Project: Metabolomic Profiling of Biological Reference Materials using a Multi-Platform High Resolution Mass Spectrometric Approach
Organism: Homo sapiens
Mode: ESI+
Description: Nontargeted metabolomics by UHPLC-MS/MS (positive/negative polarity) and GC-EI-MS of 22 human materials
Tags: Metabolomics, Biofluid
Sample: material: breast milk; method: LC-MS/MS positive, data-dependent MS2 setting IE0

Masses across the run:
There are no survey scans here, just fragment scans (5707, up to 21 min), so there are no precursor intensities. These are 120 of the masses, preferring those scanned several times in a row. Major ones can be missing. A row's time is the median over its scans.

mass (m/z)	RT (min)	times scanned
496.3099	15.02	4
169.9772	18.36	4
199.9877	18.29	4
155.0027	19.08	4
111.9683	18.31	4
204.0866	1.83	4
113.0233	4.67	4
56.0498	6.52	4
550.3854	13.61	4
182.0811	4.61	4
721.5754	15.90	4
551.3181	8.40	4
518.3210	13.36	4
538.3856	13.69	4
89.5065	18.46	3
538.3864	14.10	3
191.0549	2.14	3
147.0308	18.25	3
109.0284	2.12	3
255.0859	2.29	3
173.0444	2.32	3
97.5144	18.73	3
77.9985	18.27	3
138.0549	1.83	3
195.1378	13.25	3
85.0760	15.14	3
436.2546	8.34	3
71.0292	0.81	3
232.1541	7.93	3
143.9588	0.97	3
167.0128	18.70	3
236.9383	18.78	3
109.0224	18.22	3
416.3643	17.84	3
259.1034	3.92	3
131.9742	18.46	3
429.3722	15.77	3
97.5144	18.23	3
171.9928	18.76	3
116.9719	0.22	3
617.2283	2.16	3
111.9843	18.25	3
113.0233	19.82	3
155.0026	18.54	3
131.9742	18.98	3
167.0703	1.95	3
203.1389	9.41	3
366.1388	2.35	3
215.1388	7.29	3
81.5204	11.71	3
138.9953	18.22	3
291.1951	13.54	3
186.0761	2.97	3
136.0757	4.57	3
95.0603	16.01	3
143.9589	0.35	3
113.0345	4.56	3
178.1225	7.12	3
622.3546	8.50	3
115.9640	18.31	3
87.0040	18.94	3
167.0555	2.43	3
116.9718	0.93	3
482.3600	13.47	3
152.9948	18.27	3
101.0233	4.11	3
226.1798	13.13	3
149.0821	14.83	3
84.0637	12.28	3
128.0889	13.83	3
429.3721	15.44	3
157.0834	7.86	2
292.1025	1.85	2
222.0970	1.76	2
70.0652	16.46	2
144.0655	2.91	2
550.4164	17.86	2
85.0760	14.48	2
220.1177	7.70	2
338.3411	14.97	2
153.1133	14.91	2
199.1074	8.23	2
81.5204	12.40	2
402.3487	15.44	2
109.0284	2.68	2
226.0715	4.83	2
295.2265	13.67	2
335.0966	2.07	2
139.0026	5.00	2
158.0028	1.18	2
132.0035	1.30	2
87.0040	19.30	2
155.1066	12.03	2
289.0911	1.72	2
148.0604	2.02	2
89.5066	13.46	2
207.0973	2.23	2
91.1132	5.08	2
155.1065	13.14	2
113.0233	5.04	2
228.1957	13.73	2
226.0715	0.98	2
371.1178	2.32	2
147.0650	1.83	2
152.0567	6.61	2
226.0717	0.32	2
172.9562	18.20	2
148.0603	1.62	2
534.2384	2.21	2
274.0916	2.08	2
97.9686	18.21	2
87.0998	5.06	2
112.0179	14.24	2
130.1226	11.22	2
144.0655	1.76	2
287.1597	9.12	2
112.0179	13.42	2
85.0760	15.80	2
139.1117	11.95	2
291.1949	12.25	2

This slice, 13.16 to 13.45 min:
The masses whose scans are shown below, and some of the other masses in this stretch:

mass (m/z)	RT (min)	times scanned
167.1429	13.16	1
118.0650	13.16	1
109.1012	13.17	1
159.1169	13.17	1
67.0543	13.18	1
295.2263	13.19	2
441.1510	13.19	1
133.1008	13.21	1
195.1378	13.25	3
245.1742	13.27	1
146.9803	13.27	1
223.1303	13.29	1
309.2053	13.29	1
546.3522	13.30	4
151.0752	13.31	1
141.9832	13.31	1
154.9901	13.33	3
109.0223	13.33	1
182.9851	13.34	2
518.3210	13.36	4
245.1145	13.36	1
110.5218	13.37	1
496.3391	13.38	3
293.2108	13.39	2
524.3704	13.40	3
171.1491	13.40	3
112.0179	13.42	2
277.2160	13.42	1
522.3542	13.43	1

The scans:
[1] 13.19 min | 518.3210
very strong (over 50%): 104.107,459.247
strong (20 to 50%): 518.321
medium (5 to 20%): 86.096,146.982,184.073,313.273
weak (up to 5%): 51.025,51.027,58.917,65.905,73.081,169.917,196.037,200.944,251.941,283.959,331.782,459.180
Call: Lipid LPC 16:0 (C24H50NO7P, [M+Na]+), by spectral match. The spectrum gives chain length, not branching or attachment site. Belongs to lysophosphatidylcholine.
Assigned peaks:
518.321 = C24H50NNaO7P+ precursor
459.247 = C21H41NaO7P+ (C3H9N lost)
313.273 = C19H37O3+
146.982 = C2H5NaO4P+
104.107 = C5H14NO+
86.096 = C5H12N+

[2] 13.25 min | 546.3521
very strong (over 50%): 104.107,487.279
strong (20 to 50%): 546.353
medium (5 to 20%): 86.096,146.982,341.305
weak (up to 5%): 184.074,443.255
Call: C26H54NO7P, seen as [M+Na]+: LPC 18:0. Belongs to lysophosphatidylcholine.
Assigned peaks:
546.353 = C26H54NNaO7P+ precursor
487.279 = C23H45NaO7P+ (C3H9N lost)
443.255 = C21H41NaO6P+ (C5H13NO lost)
341.305 = C21H41O3+
146.982 = C2H5NaO4P+
104.107 = C5H14NO+
86.096 = C5H12N+

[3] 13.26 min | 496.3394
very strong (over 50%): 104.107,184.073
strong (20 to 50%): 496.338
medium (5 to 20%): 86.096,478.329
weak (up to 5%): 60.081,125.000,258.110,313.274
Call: LPC 16:0, C24H50NO7P, [M+H]+; lysophosphatidylcholine by its class-specific fragments.
Assigned peaks:
496.338 = C24H51NO7P+ precursor
478.329 = C24H49NO6P+ (H2O lost)
184.073 = C5H15NO4P+
104.107 = C5H14NO+
86.096 = C5H12N+

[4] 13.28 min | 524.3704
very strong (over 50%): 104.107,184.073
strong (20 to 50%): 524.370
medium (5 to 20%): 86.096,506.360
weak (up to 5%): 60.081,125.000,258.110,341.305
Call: Level 3: LPC 18:0 | C26H54NO7P | [M+H]+. Branching and the place of the chain on the backbone are not determined.
Assigned peaks:
524.370 = C26H55NO7P+ precursor
506.360 = C26H53NO6P+ (H2O lost)
184.073 = C5H15NO4P+
104.107 = C5H14NO+
86.096 = C5H12N+

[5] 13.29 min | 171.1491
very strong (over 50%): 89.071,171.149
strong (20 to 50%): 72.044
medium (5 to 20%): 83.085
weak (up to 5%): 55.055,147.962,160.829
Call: Likely formula C9H18N2O ([M+H]+, ion C9H19N2O+).
Candidates for C9H18N2O [M+H]+, with the chance of each:
3-Cyclohexyl-1,1-dimethylurea, CN(C)C(=O)NC1CCCCC1 0.28
none of these 0.72
Assigned peaks:
171.149 = C9H19N2O+ precursor
89.071 = C3H9N2O+ (C6H10 lost)
83.085 = C6H11+ (C3H8N2O lost)
72.044 = C3H6NO+ (C6H13N lost)

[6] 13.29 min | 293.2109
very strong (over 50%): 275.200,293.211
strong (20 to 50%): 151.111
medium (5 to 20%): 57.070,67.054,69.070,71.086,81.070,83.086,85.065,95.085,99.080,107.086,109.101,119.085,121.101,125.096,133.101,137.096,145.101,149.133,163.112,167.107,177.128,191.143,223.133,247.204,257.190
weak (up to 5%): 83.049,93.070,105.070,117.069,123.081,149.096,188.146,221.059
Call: The ion is C18H29O3+.
Assigned peaks:
293.211 = C18H29O3+ precursor
275.200 = C18H27O2+ (H2O lost)
257.190 = C18H25O+ (2 H2O lost)
223.133 = C13H19O3+ (C5H10 lost)
191.143 = C13H19O+ (C5H10O2 lost)
167.107 = C10H15O2+ (C8H14O lost)
163.112 = C11H15O+ (C7H14O2 lost)
151.111 = C10H15O+ (C8H14O2 lost)
149.133 = C11H17+ (C7H12O3 lost)
149.096 = C10H13O+ (C8H16O2 lost)
145.101 = C11H13+ (C7H16O3 lost)
137.096 = C9H13O+ (C9H16O2 lost)
133.101 = C10H13+ (C8H16O3 lost)
125.096 = C8H13O+ (C10H16O2 lost)
123.081 = C8H11O+ (C10H18O2 lost)
121.101 = C9H13+ (C9H16O3 lost)
119.085 = C9H11+ (C9H18O3 lost)
117.069 = C9H9+ (C9H20O3 lost)
109.101 = C8H13+ (C10H16O3 lost)
107.086 = C8H11+ (C10H18O3 lost)
105.070 = C8H9+ (C10H20O3 lost)
99.080 = C6H11O+ (C12H18O2 lost)
95.085 = C7H11+ (C11H18O3 lost)
93.070 = C7H9+
85.065 = C5H9O+
83.086 = C6H11+
83.049 = C5H7O+
81.070 = C6H9+
71.086 = C5H11+
69.070 = C5H9+
67.054 = C5H7+
57.070 = C4H9+

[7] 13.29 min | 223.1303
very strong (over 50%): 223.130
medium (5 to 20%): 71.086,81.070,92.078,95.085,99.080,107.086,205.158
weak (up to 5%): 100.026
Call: Best ion formula, uncertain: C11H20NaO3+. Another ion of the same compound would help confirm this.
Assigned peaks:
223.130 = C11H20NaO3+ precursor
107.086 = C8H11+
99.080 = C6H11O+ (C5H9NaO2 lost)
95.085 = C7H11+ (C4H9NaO3 lost)
81.070 = C6H9+ (C5H11NaO3 lost)
71.086 = C5H11+ (C6H9NaO3 lost)

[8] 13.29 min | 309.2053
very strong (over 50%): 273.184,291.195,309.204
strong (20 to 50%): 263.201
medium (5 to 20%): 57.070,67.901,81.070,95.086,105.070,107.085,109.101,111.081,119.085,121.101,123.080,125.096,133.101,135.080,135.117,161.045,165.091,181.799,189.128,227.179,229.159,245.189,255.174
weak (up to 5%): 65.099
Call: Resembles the [M+H-H2O]+ spectrum of Dehydrocholic acid (CC(CCC(=O)O)C1CCC2C3C(=O)CC4CC(=O)CCC4(C)C3CC(=O)C12C, m/z 385.2373); the precursor differs by -C6H4. (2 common, 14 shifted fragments) That gives C18H29O4+. The scaffold is a hypothesis.
Assigned peaks:
309.204 = C18H29O4+ precursor
291.195 = C18H27O3+ (H2O lost)
273.184 = C18H25O2+ (2 H2O lost)
263.201 = C17H27O2+ (CH2O2 lost)
255.174 = C18H23O+ (3 H2O lost)
245.189 = C17H25O+ (CH2O2 + H2O lost)
227.179 = C17H23+
165.091 = C10H13O2+ (C8H16O2 lost)
135.117 = C10H15+ (C8H14O4 lost)
133.101 = C10H13+ (C8H16O4 lost)
121.101 = C9H13+ (C9H16O4 lost)
119.085 = C9H11+ (C9H18O4 lost)
109.101 = C8H13+
107.085 = C8H11+
105.070 = C8H9+
95.086 = C7H11+
81.070 = C6H9+

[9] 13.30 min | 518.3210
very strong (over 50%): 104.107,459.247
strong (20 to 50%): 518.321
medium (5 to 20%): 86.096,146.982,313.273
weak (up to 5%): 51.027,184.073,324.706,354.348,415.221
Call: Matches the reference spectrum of LPC 16:0: C24H50NO7P, ion [M+Na]+. Class: lysophosphatidylcholine.
Assigned peaks:
518.321 = C24H50NNaO7P+ precursor
459.247 = C21H41NaO7P+ (C3H9N lost)
415.221 = C19H37NaO6P+ (C5H13NO lost)
313.273 = C19H37O3+
146.982 = C2H5NaO4P+
104.107 = C5H14NO+
86.096 = C5H12N+

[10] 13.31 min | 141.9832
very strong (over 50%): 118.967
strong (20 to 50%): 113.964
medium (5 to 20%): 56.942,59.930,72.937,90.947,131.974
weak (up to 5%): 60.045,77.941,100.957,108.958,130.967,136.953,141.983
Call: Reads as inorganic or metal-containing ion.

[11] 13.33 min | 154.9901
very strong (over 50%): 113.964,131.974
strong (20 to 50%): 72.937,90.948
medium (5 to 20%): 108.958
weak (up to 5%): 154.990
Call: Reads as inorganic or metal-containing ion.

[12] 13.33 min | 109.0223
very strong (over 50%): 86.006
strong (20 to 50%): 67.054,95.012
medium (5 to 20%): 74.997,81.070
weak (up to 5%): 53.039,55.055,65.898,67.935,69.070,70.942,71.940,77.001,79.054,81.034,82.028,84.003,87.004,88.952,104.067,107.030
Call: No annotation.

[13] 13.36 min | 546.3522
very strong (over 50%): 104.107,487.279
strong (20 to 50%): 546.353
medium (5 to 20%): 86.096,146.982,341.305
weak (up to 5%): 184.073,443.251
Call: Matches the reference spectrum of LPC 18:0: C26H54NO7P, ion [M+Na]+. Class: lysophosphatidylcholine.
Assigned peaks:
546.353 = C26H54NNaO7P+ precursor
487.279 = C23H45NaO7P+ (C3H9N lost)
341.305 = C21H41O3+
146.982 = C2H5NaO4P+
104.107 = C5H14NO+
86.096 = C5H12N+

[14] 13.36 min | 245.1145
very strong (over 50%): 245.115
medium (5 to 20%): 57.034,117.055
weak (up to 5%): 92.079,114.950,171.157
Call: Best ion formula, uncertain: C13H18NaO3+.
Assigned peaks:
245.115 = C13H18NaO3+ precursor
117.055 = C5H9O3+ (C8H9Na lost)
57.034 = C3H5O+ (C10H13NaO2 lost)

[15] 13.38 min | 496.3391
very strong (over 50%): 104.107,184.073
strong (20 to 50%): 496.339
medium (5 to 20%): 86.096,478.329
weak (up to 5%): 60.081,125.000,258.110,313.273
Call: LPC 16:0, C24H50NO7P, [M+H]+; lysophosphatidylcholine by its class-specific fragments. The spectrum gives chain length, not branching or attachment site.
Assigned peaks:
496.339 = C24H51NO7P+ precursor
478.329 = C24H49NO6P+ (H2O lost)
184.073 = C5H15NO4P+
104.107 = C5H14NO+
86.096 = C5H12N+

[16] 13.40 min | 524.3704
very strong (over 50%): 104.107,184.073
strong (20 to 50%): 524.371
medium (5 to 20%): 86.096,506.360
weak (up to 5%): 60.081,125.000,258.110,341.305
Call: Lipid: LPC 18:0 (C26H54NO7P, [M+H]+).
Assigned peaks:
524.371 = C26H55NO7P+ precursor
506.360 = C26H53NO6P+ (H2O lost)
184.073 = C5H15NO4P+
104.107 = C5H14NO+
86.096 = C5H12N+

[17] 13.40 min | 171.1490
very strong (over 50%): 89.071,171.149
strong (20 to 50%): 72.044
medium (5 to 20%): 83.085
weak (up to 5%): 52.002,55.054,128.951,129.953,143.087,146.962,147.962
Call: Likely formula C9H18N2O ([M+H]+, ion C9H19N2O+).
Candidates for C9H18N2O [M+H]+, with the chance of each:
3-Cyclohexyl-1,1-dimethylurea, CN(C)C(=O)NC1CCCCC1 0.28
none of these 0.72
Assigned peaks:
171.149 = C9H19N2O+ precursor
89.071 = C3H9N2O+ (C6H10 lost)
83.085 = C6H11+ (C3H8N2O lost)
72.044 = C3H6NO+ (C6H13N lost)
55.054 = C4H7+ (C5H12N2O lost)

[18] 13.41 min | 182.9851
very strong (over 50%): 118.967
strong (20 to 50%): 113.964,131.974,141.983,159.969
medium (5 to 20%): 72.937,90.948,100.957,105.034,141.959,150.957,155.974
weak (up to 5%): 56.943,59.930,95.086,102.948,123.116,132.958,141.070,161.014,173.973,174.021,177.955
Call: Reads as inorganic or metal-containing ion.

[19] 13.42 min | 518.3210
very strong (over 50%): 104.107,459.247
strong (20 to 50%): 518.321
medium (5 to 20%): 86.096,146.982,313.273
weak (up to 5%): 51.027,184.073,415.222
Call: [M+Na]+ of LPC 16:0, C24H50NO7P; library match, given at the level the spectrum supports. The spectrum gives chain length, not branching or attachment site. Class: lysophosphatidylcholine.
Assigned peaks:
518.321 = C24H50NNaO7P+ precursor
459.247 = C21H41NaO7P+ (C3H9N lost)
415.222 = C19H37NaO6P+ (C5H13NO lost)
313.273 = C19H37O3+
146.982 = C2H5NaO4P+
104.107 = C5H14NO+
86.096 = C5H12N+

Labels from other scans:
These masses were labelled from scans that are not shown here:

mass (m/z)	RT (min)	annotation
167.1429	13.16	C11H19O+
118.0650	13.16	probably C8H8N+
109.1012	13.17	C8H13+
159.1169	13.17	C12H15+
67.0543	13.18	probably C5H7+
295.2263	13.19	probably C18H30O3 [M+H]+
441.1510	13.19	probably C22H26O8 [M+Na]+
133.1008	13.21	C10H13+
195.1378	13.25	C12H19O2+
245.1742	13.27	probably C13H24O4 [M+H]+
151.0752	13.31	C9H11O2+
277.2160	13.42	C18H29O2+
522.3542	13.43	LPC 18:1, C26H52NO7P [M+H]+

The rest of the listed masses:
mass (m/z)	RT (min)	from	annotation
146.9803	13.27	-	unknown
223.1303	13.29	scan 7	tentatively C11H20NaO3+
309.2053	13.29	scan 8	C18H29O4+
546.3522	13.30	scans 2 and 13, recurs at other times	putatively LPC 18:0, C26H54NO7P [M+Na]+ (perhaps background, or a peak's tail)
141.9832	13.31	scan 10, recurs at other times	probably an inorganic or metal-containing ion (perhaps background, or a peak's tail)
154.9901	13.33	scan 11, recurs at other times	probably an inorganic or metal-containing ion (perhaps background, or a peak's tail)
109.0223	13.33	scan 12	unknown
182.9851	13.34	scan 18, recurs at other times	probably an inorganic or metal-containing ion (perhaps background, or a peak's tail)
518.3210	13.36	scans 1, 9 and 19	putatively LPC 16:0, C24H50NO7P [M+Na]+
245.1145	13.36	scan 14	tentatively C13H18NaO3+
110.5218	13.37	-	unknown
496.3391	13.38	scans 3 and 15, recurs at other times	LPC 16:0, C24H50NO7P [M+H]+ (perhaps background, or a peak's tail)
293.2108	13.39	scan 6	C18H29O3+
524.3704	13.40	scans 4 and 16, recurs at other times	LPC 18:0, C26H54NO7P [M+H]+ (perhaps background, or a peak's tail)
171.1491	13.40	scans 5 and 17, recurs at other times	probably C9H18N2O [M+H]+ (perhaps background, or a peak's tail)
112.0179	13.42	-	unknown